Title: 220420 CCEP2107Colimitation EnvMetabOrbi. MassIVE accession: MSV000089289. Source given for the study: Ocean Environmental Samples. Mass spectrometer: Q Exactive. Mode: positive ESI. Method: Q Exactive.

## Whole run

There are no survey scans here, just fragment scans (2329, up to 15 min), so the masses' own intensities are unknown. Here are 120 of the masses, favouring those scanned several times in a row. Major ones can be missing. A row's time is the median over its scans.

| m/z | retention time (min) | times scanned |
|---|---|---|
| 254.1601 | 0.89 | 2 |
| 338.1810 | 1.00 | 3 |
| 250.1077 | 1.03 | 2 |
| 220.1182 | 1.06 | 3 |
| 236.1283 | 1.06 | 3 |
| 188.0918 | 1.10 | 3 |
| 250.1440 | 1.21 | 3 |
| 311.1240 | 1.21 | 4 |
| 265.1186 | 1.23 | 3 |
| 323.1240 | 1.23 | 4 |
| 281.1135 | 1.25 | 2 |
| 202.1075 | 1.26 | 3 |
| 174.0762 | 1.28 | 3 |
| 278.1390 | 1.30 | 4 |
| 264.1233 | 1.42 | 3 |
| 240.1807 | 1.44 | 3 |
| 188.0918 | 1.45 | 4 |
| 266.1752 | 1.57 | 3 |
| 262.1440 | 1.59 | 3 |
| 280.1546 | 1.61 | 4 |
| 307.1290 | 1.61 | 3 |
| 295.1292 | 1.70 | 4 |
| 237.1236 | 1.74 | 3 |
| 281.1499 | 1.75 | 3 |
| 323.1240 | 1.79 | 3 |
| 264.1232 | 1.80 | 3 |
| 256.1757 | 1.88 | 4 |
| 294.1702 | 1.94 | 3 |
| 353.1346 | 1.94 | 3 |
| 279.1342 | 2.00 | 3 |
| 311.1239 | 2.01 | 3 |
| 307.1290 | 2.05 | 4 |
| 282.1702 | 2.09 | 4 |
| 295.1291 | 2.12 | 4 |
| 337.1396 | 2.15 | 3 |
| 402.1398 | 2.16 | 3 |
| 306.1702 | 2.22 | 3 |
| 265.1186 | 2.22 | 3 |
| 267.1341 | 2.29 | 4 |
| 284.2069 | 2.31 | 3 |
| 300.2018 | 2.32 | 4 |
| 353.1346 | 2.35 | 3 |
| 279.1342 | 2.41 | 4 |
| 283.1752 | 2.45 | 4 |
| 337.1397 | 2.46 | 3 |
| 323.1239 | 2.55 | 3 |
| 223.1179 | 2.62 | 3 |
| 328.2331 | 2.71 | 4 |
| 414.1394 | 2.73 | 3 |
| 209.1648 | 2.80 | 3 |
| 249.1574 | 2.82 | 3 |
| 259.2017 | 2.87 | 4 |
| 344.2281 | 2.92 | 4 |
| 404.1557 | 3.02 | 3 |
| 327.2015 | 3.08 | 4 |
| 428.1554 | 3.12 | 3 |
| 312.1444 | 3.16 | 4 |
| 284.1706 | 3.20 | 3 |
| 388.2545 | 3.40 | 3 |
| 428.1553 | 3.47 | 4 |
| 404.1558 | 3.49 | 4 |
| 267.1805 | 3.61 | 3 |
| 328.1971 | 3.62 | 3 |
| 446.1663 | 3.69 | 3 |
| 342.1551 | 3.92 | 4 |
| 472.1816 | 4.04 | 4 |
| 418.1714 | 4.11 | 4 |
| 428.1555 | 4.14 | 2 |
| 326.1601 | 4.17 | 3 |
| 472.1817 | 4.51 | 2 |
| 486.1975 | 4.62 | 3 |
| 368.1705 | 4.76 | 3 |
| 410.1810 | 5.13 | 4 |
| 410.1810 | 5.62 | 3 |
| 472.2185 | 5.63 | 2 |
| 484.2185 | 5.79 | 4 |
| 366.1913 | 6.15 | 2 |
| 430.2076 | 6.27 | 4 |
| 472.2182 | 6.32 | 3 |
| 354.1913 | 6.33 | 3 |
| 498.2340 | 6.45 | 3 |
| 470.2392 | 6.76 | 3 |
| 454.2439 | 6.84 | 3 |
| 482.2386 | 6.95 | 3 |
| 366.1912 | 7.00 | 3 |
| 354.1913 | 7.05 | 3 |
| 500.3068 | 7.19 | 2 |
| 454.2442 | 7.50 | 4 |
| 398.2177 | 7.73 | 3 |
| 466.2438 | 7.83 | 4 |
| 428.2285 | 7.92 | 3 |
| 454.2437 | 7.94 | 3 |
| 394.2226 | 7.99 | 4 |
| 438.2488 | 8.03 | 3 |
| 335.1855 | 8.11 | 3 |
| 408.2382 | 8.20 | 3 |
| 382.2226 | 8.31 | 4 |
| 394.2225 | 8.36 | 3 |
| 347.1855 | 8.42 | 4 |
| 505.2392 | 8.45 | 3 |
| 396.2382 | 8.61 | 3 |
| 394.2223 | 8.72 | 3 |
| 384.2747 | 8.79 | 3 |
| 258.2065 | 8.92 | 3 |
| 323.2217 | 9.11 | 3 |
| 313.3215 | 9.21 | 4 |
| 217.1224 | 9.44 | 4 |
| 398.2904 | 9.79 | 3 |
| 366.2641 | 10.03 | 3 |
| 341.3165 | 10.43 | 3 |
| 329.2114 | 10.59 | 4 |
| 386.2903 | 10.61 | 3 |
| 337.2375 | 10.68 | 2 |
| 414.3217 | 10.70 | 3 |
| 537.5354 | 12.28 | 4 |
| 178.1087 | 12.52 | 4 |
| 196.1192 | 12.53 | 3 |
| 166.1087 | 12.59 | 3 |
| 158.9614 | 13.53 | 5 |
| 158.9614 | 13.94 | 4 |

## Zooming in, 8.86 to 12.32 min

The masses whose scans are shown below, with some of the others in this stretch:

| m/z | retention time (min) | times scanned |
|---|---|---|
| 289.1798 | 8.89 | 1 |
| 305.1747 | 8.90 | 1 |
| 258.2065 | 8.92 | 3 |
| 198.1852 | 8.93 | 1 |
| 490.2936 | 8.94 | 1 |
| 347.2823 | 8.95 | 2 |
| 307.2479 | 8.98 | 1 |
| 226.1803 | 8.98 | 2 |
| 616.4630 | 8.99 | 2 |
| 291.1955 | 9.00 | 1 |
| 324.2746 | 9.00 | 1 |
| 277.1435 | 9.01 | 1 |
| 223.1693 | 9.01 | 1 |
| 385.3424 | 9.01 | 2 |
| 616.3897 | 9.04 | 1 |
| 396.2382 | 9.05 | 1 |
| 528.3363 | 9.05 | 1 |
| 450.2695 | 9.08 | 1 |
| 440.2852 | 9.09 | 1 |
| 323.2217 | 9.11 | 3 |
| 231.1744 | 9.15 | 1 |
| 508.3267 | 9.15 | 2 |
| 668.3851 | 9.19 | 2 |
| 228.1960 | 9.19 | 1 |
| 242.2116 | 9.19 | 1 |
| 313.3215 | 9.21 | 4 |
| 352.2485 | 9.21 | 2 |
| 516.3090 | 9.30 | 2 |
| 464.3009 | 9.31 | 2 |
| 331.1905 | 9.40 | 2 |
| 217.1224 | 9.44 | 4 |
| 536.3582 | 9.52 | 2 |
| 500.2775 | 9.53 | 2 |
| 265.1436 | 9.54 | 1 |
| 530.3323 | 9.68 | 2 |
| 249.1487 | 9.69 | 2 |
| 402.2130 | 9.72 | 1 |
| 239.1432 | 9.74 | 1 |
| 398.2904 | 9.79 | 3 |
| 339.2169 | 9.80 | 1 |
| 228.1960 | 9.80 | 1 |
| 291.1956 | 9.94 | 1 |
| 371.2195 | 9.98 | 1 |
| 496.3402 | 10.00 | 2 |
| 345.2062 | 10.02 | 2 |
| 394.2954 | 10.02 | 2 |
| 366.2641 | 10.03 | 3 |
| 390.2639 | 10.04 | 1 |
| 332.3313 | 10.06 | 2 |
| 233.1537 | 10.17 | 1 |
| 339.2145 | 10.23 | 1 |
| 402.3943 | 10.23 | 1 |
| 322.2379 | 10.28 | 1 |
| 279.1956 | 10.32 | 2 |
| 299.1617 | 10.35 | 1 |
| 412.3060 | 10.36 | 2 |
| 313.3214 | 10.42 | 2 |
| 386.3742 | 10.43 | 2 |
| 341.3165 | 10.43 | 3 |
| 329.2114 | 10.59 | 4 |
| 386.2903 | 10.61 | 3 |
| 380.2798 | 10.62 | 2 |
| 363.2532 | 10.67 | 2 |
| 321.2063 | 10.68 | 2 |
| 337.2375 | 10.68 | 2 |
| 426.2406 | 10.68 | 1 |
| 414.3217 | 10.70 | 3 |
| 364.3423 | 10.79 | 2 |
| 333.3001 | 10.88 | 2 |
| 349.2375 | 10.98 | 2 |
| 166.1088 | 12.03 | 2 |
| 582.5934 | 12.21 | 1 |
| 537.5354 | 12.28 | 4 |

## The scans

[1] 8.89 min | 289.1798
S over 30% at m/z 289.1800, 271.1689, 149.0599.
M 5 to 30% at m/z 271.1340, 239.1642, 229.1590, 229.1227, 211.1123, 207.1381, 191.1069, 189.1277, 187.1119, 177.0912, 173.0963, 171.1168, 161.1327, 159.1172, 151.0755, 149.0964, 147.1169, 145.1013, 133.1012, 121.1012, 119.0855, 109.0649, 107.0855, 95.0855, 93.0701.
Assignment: Composition C18H25O3+; not identified further.
Peak formulas, by exact mass:
289.1800 C18H25O3+ (precursor)
271.1689 C18H23O2+ loss of H2O
239.1642 C14H23O3+ loss of C4H2
229.1590 C16H21O+ loss of C2H4O2
229.1227 C15H17O2+ loss of C3H8O
211.1123 C15H15O+
207.1381 C13H19O2+ loss of C5H6O
191.1069 C12H15O2+ loss of C6H10O
189.1277 C13H17O+
187.1119 C13H15O+
177.0912 C11H13O2+
173.0963 C12H13O+
171.1168 C13H15+
161.1327 C12H17+
159.1172 C12H15+
151.0755 C9H11O2+
149.0964 C10H13O+
149.0599 C9H9O2+
147.1169 C11H15+
145.1013 C11H13+
133.1012 C10H13+
121.1012 C9H13+
119.0855 C9H11+
109.0649 C7H9O+
107.0855 C8H11+
95.0855 C7H11+
93.0701 C7H9+

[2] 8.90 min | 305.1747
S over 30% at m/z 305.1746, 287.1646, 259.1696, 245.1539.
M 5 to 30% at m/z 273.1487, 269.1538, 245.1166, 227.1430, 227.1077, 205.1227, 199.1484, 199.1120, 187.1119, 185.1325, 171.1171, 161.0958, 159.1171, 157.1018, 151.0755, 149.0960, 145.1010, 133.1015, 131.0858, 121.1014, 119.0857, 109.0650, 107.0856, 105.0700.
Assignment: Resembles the [M+H]+ spectrum of parthenolide (C=C1C(=O)OC2C1CCC(C)=CCCC1(C)OC21, m/z 249.1485); the precursor differs by +C3H4O. Likely C18H24O4, observed as [M+H]+. The scaffold is a hypothesis.
Peak formulas, by exact mass:
305.1746 C18H25O4+ (precursor)
287.1646 C18H23O3+ loss of H2O
269.1538 C18H21O2+ loss of 2 H2O
259.1696 C17H23O2+ loss of CH2O2
245.1539 C16H21O2+ loss of C2H4O2
245.1166 C15H17O3+ loss of C3H8O
227.1430 C16H19O+ loss of C2H6O3
227.1077 C15H15O2+
199.1120 C14H15O+
187.1119 C13H15O+
185.1325 C14H17+
171.1171 C13H15+
161.0958 C11H13O+
159.1171 C12H15+
157.1018 C12H13+
151.0755 C9H11O2+
149.0960 C10H13O+
145.1010 C11H13+
133.1015 C10H13+
131.0858 C10H11+
121.1014 C9H13+
119.0857 C9H11+
109.0650 C7H9O+
107.0856 C8H11+
105.0700 C8H9+

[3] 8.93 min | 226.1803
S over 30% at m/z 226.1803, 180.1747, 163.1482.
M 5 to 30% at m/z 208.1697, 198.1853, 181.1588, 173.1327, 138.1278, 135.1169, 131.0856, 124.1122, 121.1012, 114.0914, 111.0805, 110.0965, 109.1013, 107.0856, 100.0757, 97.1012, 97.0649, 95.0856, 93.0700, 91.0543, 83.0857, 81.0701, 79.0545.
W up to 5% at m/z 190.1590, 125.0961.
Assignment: Level 3: related to the [M+H-H2O]+ ion of Brassylic acid, O=C(O)CCCCCCCCCCCC(=O)O, with +HN -O (-0.9840 Da). Ion formula C13H24NO2+. Likely change: O replaced by NH (such as acid to amide). The link is tentative.
Peak formulas, by exact mass:
226.1803 C13H24NO2+ (precursor)
208.1697 C13H22NO+ loss of H2O
190.1590 C13H20N+ loss of 2 H2O
181.1588 C12H21O+ loss of CH3NO
180.1747 C12H22N+ loss of CH2O2
173.1327 C13H17+ loss of 2 H2O + NH3
163.1482 C12H19+ loss of CH5NO2
138.1278 C9H16N+ loss of C4H8O2
135.1169 C10H15+ loss of C3H9NO2
131.0856 C10H11+
125.0961 C8H13O+
124.1122 C8H14N+
121.1012 C9H13+
114.0914 C6H12NO+
111.0805 C7H11O+
110.0965 C7H12N+
109.1013 C8H13+
107.0856 C8H11+
100.0757 C5H10NO+
97.1012 C7H13+
97.0649 C6H9O+
95.0856 C7H11+
93.0700 C7H9+
91.0543 C7H7+
83.0857 C6H11+
81.0701 C6H9+
79.0545 C6H7+

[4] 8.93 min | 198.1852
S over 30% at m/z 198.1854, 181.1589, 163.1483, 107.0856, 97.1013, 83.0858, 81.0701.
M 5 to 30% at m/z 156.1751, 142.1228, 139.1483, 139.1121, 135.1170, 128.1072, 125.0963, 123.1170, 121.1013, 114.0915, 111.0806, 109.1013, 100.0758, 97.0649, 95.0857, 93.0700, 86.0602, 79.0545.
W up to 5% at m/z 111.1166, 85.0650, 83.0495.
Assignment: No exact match. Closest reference: 3-hydroxylauric acid, CCCCCCCCCC(O)CC(=O)O ([M+H-H2O]+ 199.1693), shifted by -0.9840 (+HN -O). Ion formula C12H24NO+. Reads as O replaced by NH (such as acid to amide).
Peak formulas, by exact mass:
198.1854 C12H24NO+ (precursor)
181.1589 C12H21O+ loss of NH3
163.1483 C12H19+ loss of H2O + NH3
142.1228 C8H16NO+ loss of C4H8
139.1483 C10H19+ loss of C2H5NO
139.1121 C9H15O+ loss of C3H9N
135.1170 C10H15+
128.1072 C7H14NO+ loss of C5H10
125.0963 C8H13O+ loss of C4H11N
123.1170 C9H15+ loss of C3H9NO
121.1013 C9H13+
114.0915 C6H12NO+ loss of C6H12
111.1166 C8H15+ loss of C4H9NO
111.0806 C7H11O+ loss of C5H13N
109.1013 C8H13+ loss of C4H11NO
107.0856 C8H11+
100.0758 C5H10NO+ loss of C7H14
97.1013 C7H13+
97.0649 C6H9O+
95.0857 C7H11+
93.0700 C7H9+
86.0602 C4H8NO+
85.0650 C5H9O+
83.0858 C6H11+
83.0495 C5H7O+
81.0701 C6H9+
79.0545 C6H7+

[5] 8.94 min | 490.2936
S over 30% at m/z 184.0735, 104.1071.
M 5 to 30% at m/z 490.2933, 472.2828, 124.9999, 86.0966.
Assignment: Level 3: LPC 16:3 | C24H44NO7P | [M+H]+.
Peak formulas, by exact mass:
490.2933 C24H45NO7P+ (precursor)
472.2828 C24H43NO6P+ loss of H2O
184.0735 C5H15NO4P+
124.9999 C2H6O4P+
104.1071 C5H14NO+
86.0966 C5H12N+

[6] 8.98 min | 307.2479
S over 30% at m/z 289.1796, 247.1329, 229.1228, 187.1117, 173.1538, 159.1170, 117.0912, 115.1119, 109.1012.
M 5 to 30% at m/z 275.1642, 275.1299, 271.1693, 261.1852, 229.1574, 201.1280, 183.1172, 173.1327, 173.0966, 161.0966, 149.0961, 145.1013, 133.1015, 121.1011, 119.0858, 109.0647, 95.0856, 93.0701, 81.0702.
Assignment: C16H35O5+; most likely C16H34O5 as [M+H]+. No structure assigned.
Structure candidates for C16H34O5 [M+H]+, most likely first:
CCCCOCC(C)OCC(C)OCC(C)OCC(C)O: 0.09
2-[2-[2-(2-butoxypropoxy)propoxy]propoxy]propan-1-ol, CCCCOC(C)COC(C)COC(C)COC(C)CO: 0.04
none of these: 0.87
Peak formulas, by exact mass:
173.1538 C10H21O2+
159.1170 C12H15+
149.0961 C10H13O+
145.1013 C11H13+
133.1015 C10H13+
121.1011 C9H13+
119.0858 C9H11+
117.0912 C6H13O2+
115.1119 C7H15O+
109.1012 C8H13+
109.0647 C7H9O+
95.0856 C7H11+
93.0701 C7H9+
81.0702 C6H9+

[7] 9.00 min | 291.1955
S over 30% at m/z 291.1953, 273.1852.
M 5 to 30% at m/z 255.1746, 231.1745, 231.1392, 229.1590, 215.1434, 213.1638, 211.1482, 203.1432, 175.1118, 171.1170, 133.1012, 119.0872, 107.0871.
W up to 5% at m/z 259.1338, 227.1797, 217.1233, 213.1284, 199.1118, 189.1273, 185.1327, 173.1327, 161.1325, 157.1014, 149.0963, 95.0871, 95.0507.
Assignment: C18H27O3+; most likely C18H26O3 as [M+H]+. No structure assigned.
Peak formulas, by exact mass:
291.1953 C18H27O3+ (precursor)
273.1852 C18H25O2+ loss of H2O
255.1746 C18H23O+ loss of 2 H2O
231.1745 C16H23O+ loss of C2H4O2
229.1590 C16H21O+ loss of C2H6O2
227.1797 C17H23+ loss of CH2O2 + H2O
215.1434 C15H19O+ loss of C3H8O2
213.1638 C16H21+ loss of C2H6O3
211.1482 C16H19+
203.1432 C14H19O+ loss of C4H8O2
175.1118 C12H15O+
171.1170 C13H15+
161.1325 C12H17+
157.1014 C12H13+
149.0963 C10H13O+
133.1012 C10H13+

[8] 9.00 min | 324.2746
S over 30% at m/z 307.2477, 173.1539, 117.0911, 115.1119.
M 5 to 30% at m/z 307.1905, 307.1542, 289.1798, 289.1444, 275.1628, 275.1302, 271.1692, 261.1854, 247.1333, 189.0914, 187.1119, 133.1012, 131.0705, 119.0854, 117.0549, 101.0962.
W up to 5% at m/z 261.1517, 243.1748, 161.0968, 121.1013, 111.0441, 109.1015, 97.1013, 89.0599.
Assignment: Elutes with scan 6, and together they fit one molecule, C16H34O5, as [M+H]+ there and [M+NH4]+ here. The ion is then C16H38NO5+.
Structure candidates for C16H34O5 [M+NH4]+, most likely first:
CCCCOCC(C)OCC(C)OCC(C)OCC(C)O: 0.45
3-[3-[3-(3-butoxypropoxy)propoxy]propoxy]propan-1-ol, CCCCOCCCOCCCOCCCOCCCO: 0.16
2-[2-[2-(2-butoxypropoxy)propoxy]propoxy]propan-1-ol, CCCCOC(C)COC(C)COC(C)COC(C)CO: 0.04
none of these: 0.35
Peak formulas, by exact mass:
307.2477 C16H35O5+ loss of NH3
173.1539 C10H21O2+
133.1012 C10H13+
131.0705 C6H11O3+
121.1013 C9H13+
119.0854 C9H11+
117.0911 C6H13O2+
117.0549 C5H9O3+
115.1119 C7H15O+
111.0441 C6H7O2+
109.1015 C8H13+
101.0962 C6H13O+
97.1013 C7H13+
89.0599 C4H9O2+

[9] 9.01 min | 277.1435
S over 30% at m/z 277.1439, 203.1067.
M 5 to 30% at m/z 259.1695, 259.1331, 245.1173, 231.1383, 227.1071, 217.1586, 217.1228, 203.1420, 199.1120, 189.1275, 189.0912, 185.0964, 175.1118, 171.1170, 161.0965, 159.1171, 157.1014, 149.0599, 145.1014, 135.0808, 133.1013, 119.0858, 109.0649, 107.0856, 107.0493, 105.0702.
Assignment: Composition C16H21O4+; not identified further.
Peak formulas, by exact mass:
277.1439 C16H21O4+ (precursor)
259.1331 C16H19O3+ loss of H2O
245.1173 C15H17O3+ loss of CH4O
231.1383 C15H19O2+ loss of CH2O2
227.1071 C15H15O2+
217.1228 C14H17O2+ loss of C2H4O2
203.1067 C13H15O2+ loss of C3H6O2
199.1120 C14H15O+ loss of C2H6O3
189.1275 C13H17O+ loss of C3H4O3
189.0912 C12H13O2+ loss of C4H8O2
185.0964 C13H13O+ loss of C3H8O3
175.1118 C12H15O+
171.1170 C13H15+
161.0965 C11H13O+
159.1171 C12H15+
157.1014 C12H13+
149.0599 C9H9O2+
145.1014 C11H13+
135.0808 C9H11O+
133.1013 C10H13+
119.0858 C9H11+
109.0649 C7H9O+
107.0856 C8H11+
107.0493 C7H7O+
105.0702 C8H9+

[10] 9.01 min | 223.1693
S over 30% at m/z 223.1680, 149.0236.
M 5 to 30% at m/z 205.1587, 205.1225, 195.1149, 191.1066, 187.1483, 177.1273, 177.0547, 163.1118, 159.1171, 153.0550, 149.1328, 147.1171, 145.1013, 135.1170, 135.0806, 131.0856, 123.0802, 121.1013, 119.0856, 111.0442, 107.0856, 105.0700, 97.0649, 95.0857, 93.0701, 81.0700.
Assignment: Composition C14H23O2+; not identified further.
Peak formulas, by exact mass:
223.1680 C14H23O2+ (precursor)
205.1587 C14H21O+ loss of H2O
187.1483 C14H19+ loss of 2 H2O
177.1273 C12H17O+ loss of C2H6O
163.1118 C11H15O+ loss of C3H8O
159.1171 C12H15+
149.1328 C11H17+ loss of C3H6O2
147.1171 C11H15+ loss of C3H8O2
145.1013 C11H13+
135.1170 C10H15+ loss of C4H8O2
135.0806 C9H11O+ loss of C5H12O
123.0802 C8H11O+
121.1013 C9H13+
119.0856 C9H11+
111.0442 C6H7O2+
107.0856 C8H11+
105.0700 C8H9+
97.0649 C6H9O+
95.0857 C7H11+
93.0701 C7H9+
81.0700 C6H9+

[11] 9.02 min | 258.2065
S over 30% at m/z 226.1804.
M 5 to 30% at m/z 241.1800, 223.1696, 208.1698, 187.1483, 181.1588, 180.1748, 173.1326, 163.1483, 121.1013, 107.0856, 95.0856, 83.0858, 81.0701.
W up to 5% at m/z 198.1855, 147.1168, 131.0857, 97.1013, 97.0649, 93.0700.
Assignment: Composition C14H28NO3+; not identified further.
Peak formulas, by exact mass:
241.1800 C14H25O3+ loss of NH3
226.1804 C13H24NO2+ loss of CH4O
223.1696 C14H23O2+ loss of H2O + NH3
208.1698 C13H22NO+
187.1483 C14H19+
181.1588 C12H21O+ loss of C2H7NO2
180.1748 C12H22N+ loss of C2H6O3
173.1326 C13H17+
163.1483 C12H19+
147.1168 C11H15+
121.1013 C9H13+
107.0856 C8H11+
97.1013 C7H13+
95.0856 C7H11+
93.0700 C7H9+
83.0858 C6H11+
81.0701 C6H9+

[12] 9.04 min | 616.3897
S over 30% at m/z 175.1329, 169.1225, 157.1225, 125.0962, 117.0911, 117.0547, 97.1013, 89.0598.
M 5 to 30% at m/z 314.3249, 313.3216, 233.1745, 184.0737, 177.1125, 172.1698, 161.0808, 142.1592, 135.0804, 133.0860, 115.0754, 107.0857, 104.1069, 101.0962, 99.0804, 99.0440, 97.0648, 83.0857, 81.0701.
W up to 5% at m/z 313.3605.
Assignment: C28H58NO13+; most likely C28H54O13 as [M+NH4]+. No structure assigned. Class: Carboxylic acids and derivatives.
Peak formulas, by exact mass:
233.1745 C12H25O4+
177.1125 C8H17O4+
175.1329 C9H19O3+
172.1698 C10H22NO+
169.1225 C10H17O2+
161.0808 C7H13O4+
157.1225 C9H17O2+
135.0804 C9H11O+
133.0860 C6H13O3+
125.0962 C8H13O+
117.0911 C6H13O2+
117.0547 C5H9O3+
115.0754 C6H11O2+
107.0857 C8H11+
101.0962 C6H13O+
99.0804 C6H11O+
99.0440 C5H7O2+
97.1013 C7H13+
97.0648 C6H9O+
89.0598 C4H9O2+
83.0857 C6H11+
81.0701 C6H9+

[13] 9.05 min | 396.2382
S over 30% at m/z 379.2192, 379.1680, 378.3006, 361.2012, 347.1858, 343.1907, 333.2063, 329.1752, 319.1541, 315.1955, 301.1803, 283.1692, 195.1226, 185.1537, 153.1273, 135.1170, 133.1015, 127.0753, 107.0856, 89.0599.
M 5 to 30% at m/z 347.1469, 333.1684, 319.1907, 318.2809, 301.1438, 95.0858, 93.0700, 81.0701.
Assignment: C21H34NO6+; most likely C21H30O6 as [M+NH4]+. No structure assigned.
Peak formulas, by exact mass:
361.2012 C21H29O5+ loss of H2O + NH3
347.1858 C20H27O5+
343.1907 C21H27O4+ loss of 2 H2O + NH3
333.2063 C20H29O4+ loss of CH5NO2
329.1752 C20H25O4+
319.1907 C19H27O4+ loss of C2H7NO2
319.1541 C18H23O5+
315.1955 C20H27O3+
301.1803 C19H25O3+
301.1438 C18H21O4+
283.1692 C19H23O2+
195.1226 C8H19O5+
185.1537 C11H21O2+
153.1273 C10H17O+
135.1170 C10H15+
133.1015 C10H13+
127.0753 C7H11O2+
107.0856 C8H11+
95.0858 C7H11+
93.0700 C7H9+
81.0701 C6H9+

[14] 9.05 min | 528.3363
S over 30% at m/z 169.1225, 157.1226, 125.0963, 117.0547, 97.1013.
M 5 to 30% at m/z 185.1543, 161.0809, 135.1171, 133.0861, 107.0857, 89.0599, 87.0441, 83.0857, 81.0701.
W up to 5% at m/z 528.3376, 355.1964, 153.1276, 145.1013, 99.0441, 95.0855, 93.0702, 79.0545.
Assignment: C24H50NO11+; most likely C24H46O11 as [M+NH4]+. No structure assigned.
Peak formulas, by exact mass:
528.3376 C24H50NO11+ (precursor)
355.1964 C15H31O9+
185.1543 C11H21O2+
169.1225 C10H17O2+
161.0809 C7H13O4+
157.1226 C9H17O2+
153.1276 C10H17O+
135.1171 C10H15+
133.0861 C6H13O3+
125.0963 C8H13O+
117.0547 C5H9O3+
107.0857 C8H11+
99.0441 C5H7O2+
97.1013 C7H13+
95.0855 C7H11+
89.0599 C4H9O2+
87.0441 C4H7O2+
83.0857 C6H11+
81.0701 C6H9+

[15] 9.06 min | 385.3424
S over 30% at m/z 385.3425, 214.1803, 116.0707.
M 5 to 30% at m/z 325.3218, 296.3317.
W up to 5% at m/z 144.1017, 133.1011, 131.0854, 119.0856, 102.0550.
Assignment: C22H45N2O3+; most likely C22H44N2O3 as [M+H]+. No structure assigned. Class: Organonitrogen compounds.
Peak formulas, by exact mass:
385.3425 C22H45N2O3+ (precursor)
325.3218 C20H41N2O+ loss of C2H4O2
296.3317 C20H42N+ loss of C2H3NO3
214.1803 C12H24NO2+
144.1017 C7H14NO2+
116.0707 C5H10NO2+

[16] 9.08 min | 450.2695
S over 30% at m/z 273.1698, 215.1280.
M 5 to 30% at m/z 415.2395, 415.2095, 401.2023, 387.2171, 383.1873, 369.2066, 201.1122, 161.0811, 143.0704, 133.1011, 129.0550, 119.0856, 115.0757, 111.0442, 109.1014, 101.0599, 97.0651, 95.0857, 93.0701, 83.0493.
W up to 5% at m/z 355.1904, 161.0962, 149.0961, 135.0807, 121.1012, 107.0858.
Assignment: C21H40NO9+; most likely C21H36O9 as [M+NH4]+. No structure assigned.
Peak formulas, by exact mass:
273.1698 C14H25O5+
215.1280 C11H19O4+
201.1122 C10H17O4+
161.0962 C11H13O+
161.0811 C7H13O4+
149.0961 C10H13O+
143.0704 C7H11O3+
135.0807 C9H11O+
133.1011 C10H13+
129.0550 C6H9O3+
121.1012 C9H13+
119.0856 C9H11+
115.0757 C6H11O2+
111.0442 C6H7O2+
109.1014 C8H13+
107.0858 C8H11+
101.0599 C5H9O2+
97.0651 C6H9O+
95.0857 C7H11+
93.0701 C7H9+
83.0493 C5H7O+

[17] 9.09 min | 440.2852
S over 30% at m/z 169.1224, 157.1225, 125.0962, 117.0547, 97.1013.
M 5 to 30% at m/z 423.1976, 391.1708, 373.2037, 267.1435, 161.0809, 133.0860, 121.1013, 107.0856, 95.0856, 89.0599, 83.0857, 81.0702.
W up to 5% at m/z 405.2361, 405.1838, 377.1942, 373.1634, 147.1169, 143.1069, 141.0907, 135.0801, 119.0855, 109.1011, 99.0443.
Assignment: C20H42NO9+; most likely C20H38O9 as [M+NH4]+. No structure assigned.
Peak formulas, by exact mass:
267.1435 C11H23O7+
169.1224 C10H17O2+
161.0809 C7H13O4+
157.1225 C9H17O2+
147.1169 C11H15+
143.1069 C8H15O2+
141.0907 C8H13O2+
135.0801 C9H11O+
133.0860 C6H13O3+
125.0962 C8H13O+
121.1013 C9H13+
119.0855 C9H11+
117.0547 C5H9O3+
109.1011 C8H13+
107.0856 C8H11+
99.0443 C5H7O2+
97.1013 C7H13+
95.0856 C7H11+
89.0599 C4H9O2+
83.0857 C6H11+
81.0702 C6H9+

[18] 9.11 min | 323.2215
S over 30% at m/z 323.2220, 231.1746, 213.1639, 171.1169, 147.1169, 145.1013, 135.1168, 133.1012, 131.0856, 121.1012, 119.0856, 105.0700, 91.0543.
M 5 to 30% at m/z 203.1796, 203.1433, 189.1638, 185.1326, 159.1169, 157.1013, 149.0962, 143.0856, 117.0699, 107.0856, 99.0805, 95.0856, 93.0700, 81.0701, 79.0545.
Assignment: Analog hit: Dihydrotestosterone | CC12CCC3C(CCC4CC(=O)CCC43C)C1CCC2O | [M+H]+ | delta +31.9898 | +O2. Formula C19H30O4, [M+H]+. The formula is firmer than the structure.
Peak formulas, by exact mass:
323.2220 C19H31O4+ (precursor)
213.1639 C16H21+
203.1796 C15H23+
189.1638 C14H21+
171.1169 C13H15+
159.1169 C12H15+
157.1013 C12H13+
147.1169 C11H15+
145.1013 C11H13+
143.0856 C11H11+
135.1168 C10H15+
133.1012 C10H13+
131.0856 C10H11+
121.1012 C9H13+
119.0856 C9H11+
117.0699 C9H9+
107.0856 C8H11+
105.0700 C8H9+
99.0805 C6H11O+
95.0856 C7H11+
93.0700 C7H9+
91.0543 C7H7+
81.0701 C6H9+
79.0545 C6H7+

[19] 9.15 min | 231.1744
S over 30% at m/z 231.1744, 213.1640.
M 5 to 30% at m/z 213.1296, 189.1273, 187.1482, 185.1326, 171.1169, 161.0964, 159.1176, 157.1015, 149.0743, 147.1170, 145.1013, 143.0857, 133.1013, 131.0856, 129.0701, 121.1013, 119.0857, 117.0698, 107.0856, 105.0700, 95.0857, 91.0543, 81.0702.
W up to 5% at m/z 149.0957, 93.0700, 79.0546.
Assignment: Composition C16H23O+; not identified further.
Peak formulas, by exact mass:
231.1744 C16H23O+ (precursor)
213.1640 C16H21+ loss of H2O
189.1273 C13H17O+ loss of C3H6
187.1482 C14H19+ loss of C2H4O
185.1326 C14H17+ loss of C2H6O
171.1169 C13H15+ loss of C3H8O
161.0964 C11H13O+ loss of C5H10
159.1176 C12H15+ loss of C4H8O
157.1015 C12H13+ loss of C4H10O
149.0957 C10H13O+ loss of C6H10
147.1170 C11H15+ loss of C5H8O
145.1013 C11H13+ loss of C5H10O
143.0857 C11H11+ loss of C5H12O
133.1013 C10H13+ loss of C6H10O
131.0856 C10H11+
129.0701 C10H9+
121.1013 C9H13+
119.0857 C9H11+
117.0698 C9H9+
107.0856 C8H11+
105.0700 C8H9+
95.0857 C7H11+
93.0700 C7H9+
91.0543 C7H7+
81.0702 C6H9+
79.0546 C6H7+

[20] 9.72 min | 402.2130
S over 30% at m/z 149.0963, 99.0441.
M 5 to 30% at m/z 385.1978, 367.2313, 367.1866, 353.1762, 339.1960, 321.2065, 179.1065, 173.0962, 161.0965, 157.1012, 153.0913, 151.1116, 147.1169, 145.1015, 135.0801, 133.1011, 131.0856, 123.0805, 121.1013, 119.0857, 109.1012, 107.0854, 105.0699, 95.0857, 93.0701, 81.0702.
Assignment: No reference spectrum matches. Tentative formulas, best first: C19H32NO8+, score 0.55. The first would be C19H28O8 as [M+NH4]+. If C19H32NO8+: fragment formulas: 179.1065 C11H15O2+, 173.0962 C12H13O+, 161.0965 C11H13O+, 157.1012 C12H13+, 153.0913 C9H13O2+, 151.1116 C10H15O+, 149.0963 C10H13O+, 147.1169 C11H15+, 145.1015 C11H13+, 135.0801 C9H11O+, 133.1011 C10H13+, 131.0856 C10H11+, 123.0805 C8H11O+, 121.1013 C9H13+, 119.0857 C9H11+, 109.1012 C8H13+, 107.0854 C8H11+, 105.0699 C8H9+, 99.0441 C5H7O2+, 95.0857 C7H11+, 93.0701 C7H9+, 81.0702 C6H9+.

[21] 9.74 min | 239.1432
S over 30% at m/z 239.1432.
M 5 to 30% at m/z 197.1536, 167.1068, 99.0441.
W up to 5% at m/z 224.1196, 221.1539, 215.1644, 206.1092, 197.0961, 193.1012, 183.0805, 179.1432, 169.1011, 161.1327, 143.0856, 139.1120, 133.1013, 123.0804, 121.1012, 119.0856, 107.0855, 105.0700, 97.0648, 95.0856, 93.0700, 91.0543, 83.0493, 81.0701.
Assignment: Composition C17H19O+; not identified further. This scan alone may not settle the call.

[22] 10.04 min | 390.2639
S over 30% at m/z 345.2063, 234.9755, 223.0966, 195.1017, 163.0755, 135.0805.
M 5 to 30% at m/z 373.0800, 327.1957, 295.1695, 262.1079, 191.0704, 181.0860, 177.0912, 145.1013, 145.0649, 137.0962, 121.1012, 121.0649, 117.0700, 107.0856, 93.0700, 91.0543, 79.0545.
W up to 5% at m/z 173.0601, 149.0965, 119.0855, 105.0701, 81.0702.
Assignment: Tentative composition C23H36NO4+.
Peak formulas, by exact mass:
345.2063 C21H29O4+ loss of C2H7N
327.1957 C21H27O3+
295.1695 C20H23O2+
262.1079 C14H16NO4+
223.0966 C12H15O4+
195.1017 C11H15O3+
191.0704 C11H11O3+
181.0860 C10H13O3+
177.0912 C11H13O2+
173.0601 C11H9O2+
163.0755 C10H11O2+
149.0965 C10H13O+
145.1013 C11H13+
145.0649 C10H9O+
137.0962 C9H13O+
135.0805 C9H11O+
121.1012 C9H13+
121.0649 C8H9O+
119.0855 C9H11+
117.0700 C9H9+
107.0856 C8H11+
105.0701 C8H9+
93.0700 C7H9+
91.0543 C7H7+
81.0702 C6H9+
79.0545 C6H7+

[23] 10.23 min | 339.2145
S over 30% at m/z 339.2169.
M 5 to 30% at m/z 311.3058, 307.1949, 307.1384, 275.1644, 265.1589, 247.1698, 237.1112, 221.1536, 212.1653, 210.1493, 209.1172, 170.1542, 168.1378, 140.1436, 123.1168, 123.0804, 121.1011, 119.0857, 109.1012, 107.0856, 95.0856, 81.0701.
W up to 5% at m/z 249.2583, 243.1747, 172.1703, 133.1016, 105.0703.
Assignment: Tentative composition C19H31O5+.
Peak formulas, by exact mass:
339.2169 C19H31O5+ (precursor)
275.1644 C17H23O3+
247.1698 C16H23O2+ loss of C3H8O3
243.1747 C17H23O+
221.1536 C14H21O2+
209.1172 C12H17O3+
133.1016 C10H13+
123.1168 C9H15+
123.0804 C8H11O+
121.1011 C9H13+
119.0857 C9H11+
109.1012 C8H13+
107.0856 C8H11+
105.0703 C8H9+
95.0856 C7H11+
81.0701 C6H9+

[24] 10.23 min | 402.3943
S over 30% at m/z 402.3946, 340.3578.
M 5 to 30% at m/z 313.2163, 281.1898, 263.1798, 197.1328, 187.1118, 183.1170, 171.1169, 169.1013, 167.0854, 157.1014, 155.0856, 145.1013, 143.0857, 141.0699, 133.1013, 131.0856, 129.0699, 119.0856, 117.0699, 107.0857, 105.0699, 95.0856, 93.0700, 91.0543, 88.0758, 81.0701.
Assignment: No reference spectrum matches. Tentative formulas, best first: C24H52NO3+, score 0.83. If C24H52NO3+: assigned product ions: 340.3578 C22H46NO+, 133.1013 C10H13+, 119.0856 C9H11+, 107.0857 C8H11+, 105.0699 C8H9+, 95.0856 C7H11+, 93.0700 C7H9+, 91.0543 C7H7+, 88.0758 C4H10NO+, 81.0701 C6H9+.

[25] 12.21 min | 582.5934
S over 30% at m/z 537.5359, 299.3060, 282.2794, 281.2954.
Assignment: Tentatively N-[2-(hexadecanoylamino)ethyl]octadecanamide, CCCCCCCCCCCCCCCCCC(=O)NCCNC(=O)CCCCCCCCCCCCCCC or a related isomer (C36H72N2O2, [M+NH4]+).
Peak formulas, by exact mass:
537.5359 C34H69N2O2+ loss of C2H7N
299.3060 C18H39N2O+
282.2794 C18H36NO+
281.2954 C18H37N2+

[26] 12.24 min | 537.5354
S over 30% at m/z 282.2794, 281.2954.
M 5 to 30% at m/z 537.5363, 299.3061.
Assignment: [M+H]+ of C34H68N2O2; probably N-[2-(hexadecanoylamino)ethyl]hexadecanamide, CCCCCCCCCCCCCCCC(=O)NCCNC(=O)CCCCCCCCCCCCCCC or a near isomer. Class: Fatty Acyls.
Peak formulas, by exact mass:
537.5363 C34H69N2O2+ (precursor)
299.3061 C18H39N2O+
282.2794 C18H36NO+
281.2954 C18H37N2+

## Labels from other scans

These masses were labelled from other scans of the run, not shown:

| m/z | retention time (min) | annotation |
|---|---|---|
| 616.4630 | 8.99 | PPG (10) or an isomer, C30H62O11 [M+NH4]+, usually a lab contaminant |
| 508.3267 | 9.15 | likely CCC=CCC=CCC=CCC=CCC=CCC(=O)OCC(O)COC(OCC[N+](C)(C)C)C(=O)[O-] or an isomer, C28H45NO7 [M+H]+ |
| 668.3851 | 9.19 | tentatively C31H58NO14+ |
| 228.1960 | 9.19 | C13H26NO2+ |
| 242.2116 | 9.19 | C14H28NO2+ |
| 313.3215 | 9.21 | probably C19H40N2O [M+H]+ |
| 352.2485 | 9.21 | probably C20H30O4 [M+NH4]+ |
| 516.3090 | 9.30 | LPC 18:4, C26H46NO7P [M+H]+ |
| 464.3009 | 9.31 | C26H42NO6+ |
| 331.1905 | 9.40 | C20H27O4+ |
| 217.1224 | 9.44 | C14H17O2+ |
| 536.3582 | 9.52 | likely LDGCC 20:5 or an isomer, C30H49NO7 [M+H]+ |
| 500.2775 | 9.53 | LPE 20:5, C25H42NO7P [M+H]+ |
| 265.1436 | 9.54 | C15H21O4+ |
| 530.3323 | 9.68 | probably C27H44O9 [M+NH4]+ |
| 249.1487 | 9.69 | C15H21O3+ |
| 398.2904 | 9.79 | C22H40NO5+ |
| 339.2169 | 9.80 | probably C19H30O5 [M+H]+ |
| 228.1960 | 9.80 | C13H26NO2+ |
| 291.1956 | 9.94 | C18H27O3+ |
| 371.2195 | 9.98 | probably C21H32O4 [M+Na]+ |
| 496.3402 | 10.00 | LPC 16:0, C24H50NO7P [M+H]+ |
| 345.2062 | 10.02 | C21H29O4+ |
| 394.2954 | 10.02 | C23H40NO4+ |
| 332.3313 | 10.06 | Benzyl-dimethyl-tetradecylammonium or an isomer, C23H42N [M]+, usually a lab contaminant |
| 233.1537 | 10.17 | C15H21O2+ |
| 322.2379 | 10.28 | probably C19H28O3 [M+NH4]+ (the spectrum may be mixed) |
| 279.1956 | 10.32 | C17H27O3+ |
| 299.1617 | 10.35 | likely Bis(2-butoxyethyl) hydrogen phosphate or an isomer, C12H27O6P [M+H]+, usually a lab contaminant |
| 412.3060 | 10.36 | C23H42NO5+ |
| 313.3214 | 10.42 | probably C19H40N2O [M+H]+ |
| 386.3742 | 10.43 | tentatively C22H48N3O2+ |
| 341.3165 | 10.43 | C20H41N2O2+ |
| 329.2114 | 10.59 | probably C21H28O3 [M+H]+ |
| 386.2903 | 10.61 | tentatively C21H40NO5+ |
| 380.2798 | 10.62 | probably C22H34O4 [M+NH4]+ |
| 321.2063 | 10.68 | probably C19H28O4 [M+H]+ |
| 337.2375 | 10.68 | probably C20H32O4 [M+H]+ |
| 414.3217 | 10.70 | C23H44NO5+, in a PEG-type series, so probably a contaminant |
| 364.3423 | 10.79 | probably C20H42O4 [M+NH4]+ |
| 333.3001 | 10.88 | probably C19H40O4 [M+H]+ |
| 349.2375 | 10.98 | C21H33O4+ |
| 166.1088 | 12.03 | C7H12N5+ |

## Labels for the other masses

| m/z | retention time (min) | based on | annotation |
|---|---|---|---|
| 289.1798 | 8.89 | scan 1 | C18H25O3+ |
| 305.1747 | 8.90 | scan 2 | probably C18H24O4 [M+H]+ |
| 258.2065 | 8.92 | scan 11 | C14H28NO3+ |
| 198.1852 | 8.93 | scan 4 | C12H24NO+ |
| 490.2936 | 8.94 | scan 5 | LPC 16:3, C24H44NO7P [M+H]+ |
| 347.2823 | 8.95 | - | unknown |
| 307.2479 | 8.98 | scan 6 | probably C16H34O5 [M+H]+ |
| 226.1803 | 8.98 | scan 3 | C13H24NO2+ |
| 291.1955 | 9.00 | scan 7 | probably C18H26O3 [M+H]+ |
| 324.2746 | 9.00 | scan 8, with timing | probably [M+NH4]+ of the molecule that gives 307.2479 (C16H34O5) |
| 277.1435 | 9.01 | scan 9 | C16H21O4+ |
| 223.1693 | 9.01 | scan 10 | C14H23O2+ |
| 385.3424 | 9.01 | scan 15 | probably C22H44N2O3 [M+H]+ |
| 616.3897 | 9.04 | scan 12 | probably C28H54O13 [M+NH4]+ |
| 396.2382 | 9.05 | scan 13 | probably C21H30O6 [M+NH4]+ |
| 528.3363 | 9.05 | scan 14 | probably C24H46O11 [M+NH4]+ |
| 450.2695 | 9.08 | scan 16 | probably C21H36O9 [M+NH4]+ |
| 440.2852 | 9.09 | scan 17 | probably C20H38O9 [M+NH4]+ |
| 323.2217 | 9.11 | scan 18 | probably C19H30O4 [M+H]+ |
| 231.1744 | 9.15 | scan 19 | C16H23O+ |
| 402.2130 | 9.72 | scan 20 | unknown |
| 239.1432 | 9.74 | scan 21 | probably C17H19O+ |
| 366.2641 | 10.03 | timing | probably [M+NH4]+ of the molecule that gives 371.2195 (C21H32O4) |
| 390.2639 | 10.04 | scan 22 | tentatively C23H36NO4+ |
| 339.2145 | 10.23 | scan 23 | tentatively C19H31O5+ |
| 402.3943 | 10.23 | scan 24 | unknown |
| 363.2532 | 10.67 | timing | probably [M+H]+ of the molecule that gives 380.2798 (C22H34O4) |
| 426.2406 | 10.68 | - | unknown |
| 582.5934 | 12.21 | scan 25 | tentatively N-[2-(hexadecanoylamino)ethyl]octadecanamide or an isomer, C36H72N2O2 [M+NH4]+, usually a lab contaminant |
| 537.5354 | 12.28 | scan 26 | likely N-[2-(hexadecanoylamino)ethyl]hexadecanamide or an isomer, C34H68N2O2 [M+H]+, usually a lab contaminant |

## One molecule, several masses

- At 8.98 min, 2 masses probably come from one molecule, C16H34O5: 307.2479 [M+H]+ and 324.2746 [M+NH4]+.
- At 9.98 min, 2 masses probably come from one molecule, C21H32O4: 371.2195 [M+Na]+ and 366.2641 [M+NH4]+.
- At 10.62 min, 2 masses probably come from one molecule, C22H34O4: 380.2798 [M+NH4]+ and 363.2532 [M+H]+.